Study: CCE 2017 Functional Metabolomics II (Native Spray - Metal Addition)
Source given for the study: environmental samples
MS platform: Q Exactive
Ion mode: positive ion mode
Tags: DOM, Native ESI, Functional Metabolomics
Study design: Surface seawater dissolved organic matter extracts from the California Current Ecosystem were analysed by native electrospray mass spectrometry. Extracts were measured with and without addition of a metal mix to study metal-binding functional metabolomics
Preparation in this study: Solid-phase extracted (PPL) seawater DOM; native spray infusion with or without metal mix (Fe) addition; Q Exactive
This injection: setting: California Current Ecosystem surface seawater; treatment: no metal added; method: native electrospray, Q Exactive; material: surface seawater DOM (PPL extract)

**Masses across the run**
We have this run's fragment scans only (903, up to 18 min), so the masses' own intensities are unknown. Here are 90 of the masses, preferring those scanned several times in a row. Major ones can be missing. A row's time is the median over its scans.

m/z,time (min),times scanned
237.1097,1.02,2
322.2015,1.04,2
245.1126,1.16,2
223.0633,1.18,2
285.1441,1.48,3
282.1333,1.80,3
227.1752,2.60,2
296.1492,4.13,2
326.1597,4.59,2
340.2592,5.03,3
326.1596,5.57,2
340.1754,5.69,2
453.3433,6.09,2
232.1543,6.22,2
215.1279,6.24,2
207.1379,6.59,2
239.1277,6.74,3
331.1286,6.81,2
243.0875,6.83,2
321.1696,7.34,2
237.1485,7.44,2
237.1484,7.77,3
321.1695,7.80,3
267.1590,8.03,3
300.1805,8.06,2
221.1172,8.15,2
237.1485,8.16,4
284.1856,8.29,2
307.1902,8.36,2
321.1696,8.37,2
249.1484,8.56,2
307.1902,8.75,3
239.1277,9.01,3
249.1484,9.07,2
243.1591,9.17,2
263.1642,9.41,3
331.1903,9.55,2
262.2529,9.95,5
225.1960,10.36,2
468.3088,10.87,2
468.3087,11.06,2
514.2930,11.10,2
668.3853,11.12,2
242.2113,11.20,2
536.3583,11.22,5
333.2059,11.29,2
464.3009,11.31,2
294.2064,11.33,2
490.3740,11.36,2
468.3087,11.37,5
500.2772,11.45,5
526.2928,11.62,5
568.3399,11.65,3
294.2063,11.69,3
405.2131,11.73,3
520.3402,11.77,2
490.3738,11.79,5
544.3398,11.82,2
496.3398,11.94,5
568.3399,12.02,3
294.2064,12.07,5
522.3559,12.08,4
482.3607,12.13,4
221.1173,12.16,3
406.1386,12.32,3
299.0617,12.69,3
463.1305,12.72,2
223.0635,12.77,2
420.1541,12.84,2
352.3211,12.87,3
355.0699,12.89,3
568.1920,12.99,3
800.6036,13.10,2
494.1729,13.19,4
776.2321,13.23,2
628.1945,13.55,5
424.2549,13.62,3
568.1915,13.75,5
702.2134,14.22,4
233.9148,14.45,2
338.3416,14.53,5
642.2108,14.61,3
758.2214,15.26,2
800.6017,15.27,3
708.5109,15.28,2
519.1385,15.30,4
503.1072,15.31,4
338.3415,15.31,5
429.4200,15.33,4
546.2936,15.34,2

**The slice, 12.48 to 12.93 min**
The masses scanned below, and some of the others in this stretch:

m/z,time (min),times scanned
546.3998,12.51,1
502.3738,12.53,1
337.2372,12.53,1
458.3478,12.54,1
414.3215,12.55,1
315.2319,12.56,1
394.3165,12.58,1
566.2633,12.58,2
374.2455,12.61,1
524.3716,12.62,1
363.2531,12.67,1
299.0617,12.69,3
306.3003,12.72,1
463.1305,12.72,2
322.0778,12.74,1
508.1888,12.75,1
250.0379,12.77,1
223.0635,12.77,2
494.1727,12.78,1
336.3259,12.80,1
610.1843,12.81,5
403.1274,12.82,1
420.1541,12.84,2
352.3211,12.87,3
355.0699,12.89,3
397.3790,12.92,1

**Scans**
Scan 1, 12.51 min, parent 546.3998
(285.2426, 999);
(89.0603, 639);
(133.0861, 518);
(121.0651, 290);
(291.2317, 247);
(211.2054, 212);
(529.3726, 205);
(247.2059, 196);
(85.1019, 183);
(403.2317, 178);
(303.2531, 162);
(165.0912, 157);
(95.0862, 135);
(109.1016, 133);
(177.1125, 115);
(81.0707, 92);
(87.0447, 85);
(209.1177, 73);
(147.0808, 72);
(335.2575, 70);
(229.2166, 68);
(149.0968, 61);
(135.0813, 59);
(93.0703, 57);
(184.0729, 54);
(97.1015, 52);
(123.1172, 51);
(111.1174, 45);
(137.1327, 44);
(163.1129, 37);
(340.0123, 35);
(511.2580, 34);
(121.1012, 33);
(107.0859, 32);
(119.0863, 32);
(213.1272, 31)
Tentatively CCCCCCCCCc1ccc(OCCOCCOCCOCCOCCOCCOCCO)cc1 or a related isomer (C29H52O8, [M+NH4]+).
Ranked candidates for C29H52O8 [M+NH4]+:
  CCCCCCCCCc1ccc(OCCOCCOCCOCCOCCOCCOCCO)cc1: 22%
  CCCCCCC(C)(C)c1ccc(OCCOCCOCCOCCOCCOCCOCCO)cc1: 11%
  CCCCCCCCCc1ccccc1OCCOCCOCCOCCOCCOCCOCCO: 5%
  CCC(C)CCC(CC)c1ccc(OCCOCCOCCOCCOCCOCCOCCO)cc1: 4%
  none of these: 58%
Peaks:
  303.2531: C17H35O4+
  285.2426: C17H33O3+
  247.2059: C17H27O+
  229.2166: C14H29O2+
  209.1177: C12H17O3+
  165.0912: C10H13O2+
  149.0968: C10H13O+
  147.0808: C10H11O+
  137.1327: C10H17+
  135.0813: C9H11O+
  123.1172: C9H15+
  121.0651: C8H9O+
  111.1174: C8H15+
  109.1016: C8H13+
  97.1015: C7H13+
  95.0862: C7H11+
  93.0703: C7H9+
  87.0447: C4H7O2+
  85.1019: C6H13+
  81.0707: C6H9+

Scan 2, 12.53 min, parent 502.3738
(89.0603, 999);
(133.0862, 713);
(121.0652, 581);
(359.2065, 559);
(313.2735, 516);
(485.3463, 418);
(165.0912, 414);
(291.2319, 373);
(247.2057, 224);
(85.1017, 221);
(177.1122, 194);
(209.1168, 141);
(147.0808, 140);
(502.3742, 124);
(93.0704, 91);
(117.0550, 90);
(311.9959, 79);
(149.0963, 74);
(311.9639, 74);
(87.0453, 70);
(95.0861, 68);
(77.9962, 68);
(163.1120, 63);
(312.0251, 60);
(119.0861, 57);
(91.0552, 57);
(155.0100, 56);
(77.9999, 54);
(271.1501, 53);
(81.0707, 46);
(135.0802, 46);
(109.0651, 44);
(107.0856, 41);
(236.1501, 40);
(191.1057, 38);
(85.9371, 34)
Likely formula C27H48O7 ([M+NH4]+, ion C27H52NO7+). Likely class: Benzene and substituted derivatives.
Ranked candidates for C27H48O7 [M+NH4]+:
  CCCCCCC(C)(C)c1ccc(OCCOCCOCCOCCOCCOCCO)cc1: 21%
  CCCCCCCCCc1ccc(OCCOCCOCCOCCOCCOCCO)cc1: 14%
  none of these: 65%
Peaks:
  502.3742: C27H52NO7+ (precursor)
  359.2065: C18H31O7+ (C9H21N lost)
  247.2057: C17H27O+
  165.0912: C10H13O2+
  163.1120: C11H15O+
  149.0963: C10H13O+
  147.0808: C10H11O+
  135.0802: C9H11O+
  121.0652: C8H9O+
  119.0861: C9H11+
  117.0550: C5H9O3+
  109.0651: C7H9O+
  107.0856: C8H11+
  95.0861: C7H11+
  93.0704: C7H9+
  91.0552: C7H7+
  87.0453: C4H7O2+
  85.1017: C6H13+
  81.0707: C6H9+

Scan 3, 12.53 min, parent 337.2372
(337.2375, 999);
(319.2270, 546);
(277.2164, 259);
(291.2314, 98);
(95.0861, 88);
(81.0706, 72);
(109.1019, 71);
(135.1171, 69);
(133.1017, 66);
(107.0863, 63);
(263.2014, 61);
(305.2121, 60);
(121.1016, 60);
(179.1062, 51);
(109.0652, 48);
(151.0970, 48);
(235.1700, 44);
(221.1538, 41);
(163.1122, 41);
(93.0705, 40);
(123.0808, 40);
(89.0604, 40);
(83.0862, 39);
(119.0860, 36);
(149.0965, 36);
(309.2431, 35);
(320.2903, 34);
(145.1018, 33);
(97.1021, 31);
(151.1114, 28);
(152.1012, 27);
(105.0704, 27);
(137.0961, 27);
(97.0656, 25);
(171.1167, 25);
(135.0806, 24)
Ion formula C20H33O4+; adduct and structure open.
Peaks:
  337.2375: C20H33O4+ (precursor)
  319.2270: C20H31O3+ (H2O lost)
  309.2431: C19H33O3+ (CO lost)
  305.2121: C19H29O3+ (CH4O lost)
  277.2164: C18H29O2+ (C2H4O2 lost)
  263.2014: C17H27O2+ (C3H6O2 lost)
  235.1700: C15H23O2+ (C5H10O2 lost)
  221.1538: C14H21O2+ (C6H12O2 lost)
  171.1167: C13H15+
  163.1122: C11H15O+ (C9H18O3 lost)
  151.1114: C10H15O+ (C10H18O3 lost)
  151.0970: C6H15O4+ (C14H18 lost)
  149.0965: C10H13O+ (C10H20O3 lost)
  145.1018: C11H13+ (C9H20O4 lost)
  137.0961: C9H13O+
  135.1171: C10H15+
  135.0806: C9H11O+
  133.1017: C10H13+
  123.0808: C8H11O+
  119.0860: C9H11+
  109.1019: C8H13+
  109.0652: C7H9O+
  107.0863: C8H11+
  105.0704: C8H9+
  97.1021: C7H13+
  97.0656: C6H9O+
  95.0861: C7H11+
  93.0705: C7H9+
  83.0862: C6H11+
  81.0706: C6H9+

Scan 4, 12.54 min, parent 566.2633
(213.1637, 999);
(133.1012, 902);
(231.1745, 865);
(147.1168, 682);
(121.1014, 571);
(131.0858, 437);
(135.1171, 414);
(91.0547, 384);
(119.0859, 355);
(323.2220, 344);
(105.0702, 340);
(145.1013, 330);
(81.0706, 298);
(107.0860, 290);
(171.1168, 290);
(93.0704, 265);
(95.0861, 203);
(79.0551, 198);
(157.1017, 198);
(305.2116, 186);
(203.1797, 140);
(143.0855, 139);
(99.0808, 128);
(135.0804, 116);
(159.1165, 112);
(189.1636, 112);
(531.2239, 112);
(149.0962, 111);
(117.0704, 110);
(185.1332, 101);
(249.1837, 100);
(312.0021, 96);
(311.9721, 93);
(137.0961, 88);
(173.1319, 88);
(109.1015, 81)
Tentatively the lipid SQMG 16:4 (C25H40O11S, [M+NH4]+).
Peaks:
  323.2220: C19H31O4+
  312.0021: C8H10NO10S+
  305.2116: C19H29O3+
  231.1745: C16H23O+
  213.1637: C16H21+
  203.1797: C15H23+
  189.1636: C14H21+
  185.1332: C14H17+
  171.1168: C13H15+
  159.1165: C12H15+
  157.1017: C12H13+
  149.0962: C10H13O+
  147.1168: C11H15+
  145.1013: C11H13+
  143.0855: C11H11+
  137.0961: C9H13O+
  135.1171: C10H15+
  135.0804: C9H11O+
  133.1012: C10H13+
  131.0858: C10H11+
  119.0859: C9H11+
  117.0704: C9H9+
  109.1015: C8H13+
  107.0860: C8H11+
  105.0702: C8H9+
  99.0808: C6H11O+
  95.0861: C7H11+
  93.0704: C7H9+
  91.0547: C7H7+
  81.0706: C6H9+
  79.0551: C6H7+

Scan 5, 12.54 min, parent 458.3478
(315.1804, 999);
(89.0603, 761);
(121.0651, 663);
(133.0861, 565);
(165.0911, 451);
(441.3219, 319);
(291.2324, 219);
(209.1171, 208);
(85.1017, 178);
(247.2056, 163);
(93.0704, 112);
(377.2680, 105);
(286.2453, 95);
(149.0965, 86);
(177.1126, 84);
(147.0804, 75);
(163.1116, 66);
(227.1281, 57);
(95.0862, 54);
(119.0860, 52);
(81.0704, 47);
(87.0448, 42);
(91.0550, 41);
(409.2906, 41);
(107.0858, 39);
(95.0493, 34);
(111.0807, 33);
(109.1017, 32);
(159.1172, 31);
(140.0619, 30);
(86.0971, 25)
Likely formula C25H44O6 ([M+NH4]+, ion C25H48NO6+). Likely class: Benzene and substituted derivatives.
Ranked candidates for C25H44O6 [M+NH4]+:
  CCCCCCC(C)(C)c1ccc(OCCOCCOCCOCCOCCO)cc1: 28%
  CCCCCCCCCc1ccc(OCCOCCOCCOCCOCCO)cc1: 14%
  none of these: 58%
Peaks:
  441.3219: C25H45O6+ (NH3 lost)
  315.1804: C16H27O6+ (C9H21N lost)
  247.2056: C17H27O+
  227.1281: C12H19O4+
  209.1171: C12H17O3+
  165.0911: C10H13O2+
  163.1116: C11H15O+
  149.0965: C10H13O+
  147.0804: C10H11O+
  121.0651: C8H9O+
  119.0860: C9H11+
  95.0862: C7H11+
  93.0704: C7H9+
  91.0550: C7H7+
  87.0448: C4H7O2+
  85.1017: C6H13+
  81.0704: C6H9+

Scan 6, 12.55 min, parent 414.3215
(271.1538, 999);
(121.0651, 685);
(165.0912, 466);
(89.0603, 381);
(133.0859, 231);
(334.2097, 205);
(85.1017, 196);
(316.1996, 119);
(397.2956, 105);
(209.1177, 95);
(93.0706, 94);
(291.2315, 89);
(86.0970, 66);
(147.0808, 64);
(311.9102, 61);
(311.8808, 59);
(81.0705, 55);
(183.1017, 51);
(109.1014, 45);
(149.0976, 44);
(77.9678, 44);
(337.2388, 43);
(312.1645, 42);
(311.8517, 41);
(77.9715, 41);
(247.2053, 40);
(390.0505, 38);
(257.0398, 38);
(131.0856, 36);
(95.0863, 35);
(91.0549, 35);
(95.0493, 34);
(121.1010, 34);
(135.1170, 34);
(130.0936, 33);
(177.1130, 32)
Ion formula C23H44NO5+; adduct and structure open.
Peaks:
  397.2956: C23H41O5+ (NH3 lost)
  337.2388: C20H33O4+
  209.1177: C12H17O3+
  183.1017: C10H15O3+
  165.0912: C10H13O2+
  149.0976: C10H13O+
  147.0808: C10H11O+
  121.0651: C8H9O+
  109.1014: C8H13+
  93.0706: C7H9+
  85.1017: C6H13+
  81.0705: C6H9+

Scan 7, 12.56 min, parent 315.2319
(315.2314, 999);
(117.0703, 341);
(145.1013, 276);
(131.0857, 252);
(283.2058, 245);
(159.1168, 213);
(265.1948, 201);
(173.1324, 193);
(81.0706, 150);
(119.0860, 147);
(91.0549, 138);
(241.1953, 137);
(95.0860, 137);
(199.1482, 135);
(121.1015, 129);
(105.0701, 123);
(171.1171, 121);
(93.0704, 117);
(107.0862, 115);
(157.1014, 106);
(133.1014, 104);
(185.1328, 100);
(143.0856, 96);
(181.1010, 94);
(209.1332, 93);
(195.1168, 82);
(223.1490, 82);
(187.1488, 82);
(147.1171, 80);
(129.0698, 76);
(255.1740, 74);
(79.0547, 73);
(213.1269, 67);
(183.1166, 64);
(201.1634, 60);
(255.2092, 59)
Tentatively the lipid FA 20:5;O methyl ester (C21H32O3, [M+H-H2O]+).
Peaks:
  315.2314: C21H31O2+ (precursor)
  283.2058: C20H27O+ (CH4O lost)
  241.1953: C18H25+ (C3H6O2 lost)
  199.1482: C15H19+ (C6H12O2 lost)
  187.1488: C14H19+ (C7H12O2 lost)
  185.1328: C14H17+ (C7H14O2 lost)
  183.1166: C14H15+ (C7H16O2 lost)
  173.1324: C13H17+ (C8H14O2 lost)
  171.1171: C13H15+ (C8H16O2 lost)
  159.1168: C12H15+ (C9H16O2 lost)
  157.1014: C12H13+ (C9H18O2 lost)
  147.1171: C11H15+ (C10H16O2 lost)
  145.1013: C11H13+ (C10H18O2 lost)
  143.0856: C11H11+ (C10H20O2 lost)
  133.1014: C10H13+ (C11H18O2 lost)
  131.0857: C10H11+ (C11H20O2 lost)
  129.0698: C10H9+ (C11H22O2 lost)
  119.0860: C9H11+ (C12H20O2 lost)
  117.0703: C9H9+ (C12H22O2 lost)
  107.0862: C8H11+
  105.0701: C8H9+
  95.0860: C7H11+
  93.0704: C7H9+
  91.0549: C7H7+
  81.0706: C6H9+
  79.0547: C6H7+

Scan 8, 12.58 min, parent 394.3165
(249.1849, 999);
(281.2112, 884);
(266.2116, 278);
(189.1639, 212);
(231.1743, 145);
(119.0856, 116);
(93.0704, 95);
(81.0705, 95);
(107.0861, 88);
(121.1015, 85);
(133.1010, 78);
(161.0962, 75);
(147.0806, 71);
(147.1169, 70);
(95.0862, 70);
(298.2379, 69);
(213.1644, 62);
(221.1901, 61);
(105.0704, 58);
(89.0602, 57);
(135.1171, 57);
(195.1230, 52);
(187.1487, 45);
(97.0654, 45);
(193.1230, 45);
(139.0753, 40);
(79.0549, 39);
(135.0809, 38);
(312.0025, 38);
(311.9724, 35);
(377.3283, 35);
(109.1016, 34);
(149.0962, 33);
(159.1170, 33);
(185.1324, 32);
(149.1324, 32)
Best ion formula, uncertain: C20H44NO6+. This scan alone may not settle the call. Some main peaks are unassigned, so the spectrum may be mixed.

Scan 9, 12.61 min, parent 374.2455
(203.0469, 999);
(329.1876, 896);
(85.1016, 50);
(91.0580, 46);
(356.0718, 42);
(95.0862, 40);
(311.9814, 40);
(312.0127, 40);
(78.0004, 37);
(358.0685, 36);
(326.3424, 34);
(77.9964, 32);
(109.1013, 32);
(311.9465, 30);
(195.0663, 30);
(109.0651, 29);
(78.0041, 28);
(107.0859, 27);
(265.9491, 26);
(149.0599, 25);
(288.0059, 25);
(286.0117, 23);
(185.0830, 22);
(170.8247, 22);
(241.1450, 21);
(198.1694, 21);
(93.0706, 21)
Precursor loses C2H7N to 329.1876. Small ions: 85.1016 C6H13+. Formula candidates: C19H37NO4P+, score 0.22. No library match.

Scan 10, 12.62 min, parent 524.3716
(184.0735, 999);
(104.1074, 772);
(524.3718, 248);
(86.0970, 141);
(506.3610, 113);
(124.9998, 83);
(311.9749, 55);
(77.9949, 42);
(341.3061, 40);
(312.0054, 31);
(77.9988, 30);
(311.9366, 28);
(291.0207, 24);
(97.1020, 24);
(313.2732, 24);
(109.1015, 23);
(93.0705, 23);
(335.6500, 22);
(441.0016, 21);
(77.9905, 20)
[M+H]+ of LPC 18:0, C26H54NO7P (rule-based lipid annotation).
Peaks:
  524.3718: C26H55NO7P+ (precursor)
  506.3610: C26H53NO6P+ (H2O lost)
  341.3061: C21H41O3+ (C5H14NO4P lost)
  184.0735: C5H15NO4P+
  124.9998: C2H6O4P+
  104.1074: C5H14NO+
  86.0970: C5H12N+

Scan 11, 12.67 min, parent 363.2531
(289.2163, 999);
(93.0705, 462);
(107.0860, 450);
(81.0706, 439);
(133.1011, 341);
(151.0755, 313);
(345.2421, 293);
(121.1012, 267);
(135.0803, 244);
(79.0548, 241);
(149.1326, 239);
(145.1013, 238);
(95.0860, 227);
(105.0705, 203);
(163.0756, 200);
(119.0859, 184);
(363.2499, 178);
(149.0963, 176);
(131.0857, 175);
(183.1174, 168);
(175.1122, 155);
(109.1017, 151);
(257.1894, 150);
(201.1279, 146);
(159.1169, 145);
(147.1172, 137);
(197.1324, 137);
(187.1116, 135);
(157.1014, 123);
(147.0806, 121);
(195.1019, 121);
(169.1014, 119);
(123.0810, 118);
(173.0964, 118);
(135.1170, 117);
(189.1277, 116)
Likely formula C22H34O4 ([M+H]+, ion C22H35O4+).
Peaks:
  289.2163: C19H29O2+ (C3H6O2 lost)
  201.1279: C14H17O+ (C8H18O3 lost)
  197.1324: C15H17+
  195.1019: C11H15O3+ (C11H20O lost)
  189.1277: C13H17O+ (C9H18O3 lost)
  187.1116: C13H15O+ (C9H20O3 lost)
  183.1174: C14H15+
  175.1122: C12H15O+ (C10H20O3 lost)
  173.0964: C12H13O+ (C10H22O3 lost)
  169.1014: C13H13+
  163.0756: C10H11O2+
  159.1169: C12H15+
  157.1014: C12H13+
  151.0755: C9H11O2+
  149.1326: C11H17+
  149.0963: C10H13O+
  147.1172: C11H15+
  147.0806: C10H11O+
  145.1013: C11H13+
  135.1170: C10H15+
  135.0803: C9H11O+
  133.1011: C10H13+
  131.0857: C10H11+
  123.0810: C8H11O+
  119.0859: C9H11+
  109.1017: C8H13+
  107.0860: C8H11+
  105.0705: C8H9+
  95.0860: C7H11+
  93.0705: C7H9+
  81.0706: C6H9+
  79.0548: C6H7+

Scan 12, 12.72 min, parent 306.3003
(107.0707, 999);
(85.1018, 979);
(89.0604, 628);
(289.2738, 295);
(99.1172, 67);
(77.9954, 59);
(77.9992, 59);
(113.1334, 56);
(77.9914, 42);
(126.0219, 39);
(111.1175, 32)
Likely formula C17H36O3 ([M+NH4]+, ion C17H40NO3+).
Ranked candidates for C17H36O3 [M+NH4]+:
  2-(2-tridecoxyethoxy)ethanol, CCCCCCCCCCCCCOCCOCCO: 16%
  2-[2-(11-methyldodecoxy)ethoxy]ethanol, CC(C)CCCCCCCCCCOCCOCCO: 8%
  CCC(C)CCCCCCCCCOCCOCCO (in silico): 3%
  none of these: 73%
Peaks:
  289.2738: C17H37O3+ (NH3 lost)
  113.1334: C8H17+
  107.0707: C4H11O3+ (C13H29N lost)
  99.1172: C7H15+
  85.1018: C6H13+

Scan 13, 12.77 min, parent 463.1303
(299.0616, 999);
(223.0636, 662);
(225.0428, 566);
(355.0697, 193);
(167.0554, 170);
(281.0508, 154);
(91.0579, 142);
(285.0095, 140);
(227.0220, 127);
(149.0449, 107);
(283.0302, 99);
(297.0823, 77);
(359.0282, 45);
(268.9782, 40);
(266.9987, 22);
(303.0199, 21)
C23H25F3N2O5S, [M+H-2H2O]+, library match (level 2). SMILES CC1CN(c2ccc(OC(F)(F)F)cc2)CC(C)N1S(=O)(=O)c1cccc2c1CC(C(=O)O)C2.
Peaks:
  355.0697: C19H10F3N2O2+
  303.0199: C15H6F3N2S+ (C8H16O3 lost)
  299.0616: C16H13NO3S+•
  297.0823: C20H10FN2+
  281.0508: C16H11NO2S+•
  227.0220: C10H7F2NOS+•
  91.0579: C4H11S+

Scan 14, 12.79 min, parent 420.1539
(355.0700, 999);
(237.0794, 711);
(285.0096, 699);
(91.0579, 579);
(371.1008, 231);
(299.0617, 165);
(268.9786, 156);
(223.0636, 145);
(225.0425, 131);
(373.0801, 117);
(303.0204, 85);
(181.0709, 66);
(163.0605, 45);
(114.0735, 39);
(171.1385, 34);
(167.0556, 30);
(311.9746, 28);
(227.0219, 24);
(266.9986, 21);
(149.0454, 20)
Likely siloxane background ion.

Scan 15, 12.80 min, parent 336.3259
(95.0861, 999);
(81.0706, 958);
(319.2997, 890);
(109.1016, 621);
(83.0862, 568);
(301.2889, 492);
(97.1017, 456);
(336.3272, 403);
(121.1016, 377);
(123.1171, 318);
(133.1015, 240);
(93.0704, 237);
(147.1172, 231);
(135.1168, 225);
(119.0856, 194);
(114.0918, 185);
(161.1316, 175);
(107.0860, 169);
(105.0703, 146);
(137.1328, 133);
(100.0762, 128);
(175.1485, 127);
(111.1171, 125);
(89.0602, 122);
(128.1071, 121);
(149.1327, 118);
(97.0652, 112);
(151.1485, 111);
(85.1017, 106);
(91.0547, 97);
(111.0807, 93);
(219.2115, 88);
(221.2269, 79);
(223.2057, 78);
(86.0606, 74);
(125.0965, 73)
Likely formula C22H41NO ([M+H]+, ion C22H42NO+).
Peaks:
  336.3272: C22H42NO+ (precursor)
  319.2997: C22H39O+ (NH3 lost)
  301.2889: C22H37+ (H2O + NH3 lost)
  223.2057: C15H27O+ (C7H15N lost)
  221.2269: C16H29+ (C6H13NO lost)
  219.2115: C16H27+ (C6H15NO lost)
  175.1485: C13H19+
  151.1485: C11H19+ (C11H23NO lost)
  149.1327: C11H17+ (C11H25NO lost)
  147.1172: C11H15+
  137.1328: C10H17+ (C12H25NO lost)
  135.1168: C10H15+
  133.1015: C10H13+
  128.1071: C7H14NO+
  125.0965: C8H13O+
  123.1171: C9H15+
  119.0856: C9H11+
  114.0918: C6H12NO+
  111.1171: C8H15+
  111.0807: C7H11O+
  109.1016: C8H13+
  107.0860: C8H11+
  105.0703: C8H9+
  100.0762: C5H10NO+
  97.1017: C7H13+
  97.0652: C6H9O+
  95.0861: C7H11+
  93.0704: C7H9+
  91.0547: C7H7+
  86.0606: C4H8NO+
  85.1017: C6H13+
  83.0862: C6H11+
  81.0706: C6H9+

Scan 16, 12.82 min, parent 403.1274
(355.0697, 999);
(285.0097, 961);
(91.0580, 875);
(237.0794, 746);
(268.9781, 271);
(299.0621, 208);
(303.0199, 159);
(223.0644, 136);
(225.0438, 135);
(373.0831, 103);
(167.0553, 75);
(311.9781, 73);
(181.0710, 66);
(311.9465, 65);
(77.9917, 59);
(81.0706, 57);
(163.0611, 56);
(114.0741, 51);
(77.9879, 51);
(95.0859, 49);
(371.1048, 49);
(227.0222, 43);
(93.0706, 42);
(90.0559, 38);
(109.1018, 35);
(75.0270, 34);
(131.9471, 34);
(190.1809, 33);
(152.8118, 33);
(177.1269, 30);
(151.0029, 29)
Likely siloxane background ion.

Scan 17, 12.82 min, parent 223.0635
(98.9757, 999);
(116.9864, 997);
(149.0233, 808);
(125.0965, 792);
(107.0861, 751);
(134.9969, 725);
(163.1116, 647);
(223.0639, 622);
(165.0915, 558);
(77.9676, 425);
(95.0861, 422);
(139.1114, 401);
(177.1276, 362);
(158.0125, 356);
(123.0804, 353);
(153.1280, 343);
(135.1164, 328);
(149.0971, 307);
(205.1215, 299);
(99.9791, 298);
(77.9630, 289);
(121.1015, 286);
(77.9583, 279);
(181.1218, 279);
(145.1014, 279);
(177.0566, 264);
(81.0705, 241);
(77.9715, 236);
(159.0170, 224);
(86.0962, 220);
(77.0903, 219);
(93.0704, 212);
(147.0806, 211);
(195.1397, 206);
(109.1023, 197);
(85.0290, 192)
Small ions: 125.0965 C8H13O+, 107.0861 C8H11+, 95.0861 C7H11+, 93.0704 C7H9+, 85.0290 C4H5O2+, 81.0705 C6H9+. No confident formula. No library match.

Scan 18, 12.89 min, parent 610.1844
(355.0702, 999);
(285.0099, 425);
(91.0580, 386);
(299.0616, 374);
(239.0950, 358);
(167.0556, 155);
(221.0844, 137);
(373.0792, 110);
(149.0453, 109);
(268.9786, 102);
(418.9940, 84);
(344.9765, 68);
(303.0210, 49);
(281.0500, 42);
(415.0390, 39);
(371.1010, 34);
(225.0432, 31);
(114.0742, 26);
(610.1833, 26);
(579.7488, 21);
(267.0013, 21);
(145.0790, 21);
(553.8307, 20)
Likely siloxane background ion.

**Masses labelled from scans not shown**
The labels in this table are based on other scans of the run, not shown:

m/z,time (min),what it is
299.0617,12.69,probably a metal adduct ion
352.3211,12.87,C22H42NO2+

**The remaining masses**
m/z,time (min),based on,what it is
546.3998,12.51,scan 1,"tentatively CCCCCCCCCc1ccc(OCCOCCOCCOCCOCCOCCOCCO)cc1 or an isomer, C29H52O8 [M+NH4]+, usually a lab contaminant"
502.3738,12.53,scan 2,probably C27H48O7 [M+NH4]+
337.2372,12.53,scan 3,C20H33O4+
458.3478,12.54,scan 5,probably C25H44O6 [M+NH4]+
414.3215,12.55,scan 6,C23H44NO5+
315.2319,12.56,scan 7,"tentatively FA 20:5;O methyl ester, C21H32O3 [M+H-H2O]+"
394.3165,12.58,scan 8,tentatively C20H44NO6+ (the spectrum may be mixed)
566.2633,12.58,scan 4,"tentatively SQMG 16:4, C25H40O11S [M+NH4]+"
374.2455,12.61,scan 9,no label
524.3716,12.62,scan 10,"LPC 18:0, C26H54NO7P [M+H]+"
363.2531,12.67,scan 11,probably C22H34O4 [M+H]+
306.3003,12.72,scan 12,probably C17H36O3 [M+NH4]+
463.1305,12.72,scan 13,"putatively CC1CN(c2ccc(OC(F)(F)F)cc2)CC(C)N1S(=O)(=O)c1cccc2c1CC(C(=O)O)C2, C23H25F3N2O5S [M+H-2H2O]+"
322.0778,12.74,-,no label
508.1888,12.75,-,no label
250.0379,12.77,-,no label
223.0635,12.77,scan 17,no label
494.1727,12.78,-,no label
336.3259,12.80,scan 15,probably C22H41NO [M+H]+
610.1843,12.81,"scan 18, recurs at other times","probably a siloxane background ion (perhaps background, or a peak's tail)"
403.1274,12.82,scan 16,probably a siloxane background ion
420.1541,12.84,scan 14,probably a siloxane background ion
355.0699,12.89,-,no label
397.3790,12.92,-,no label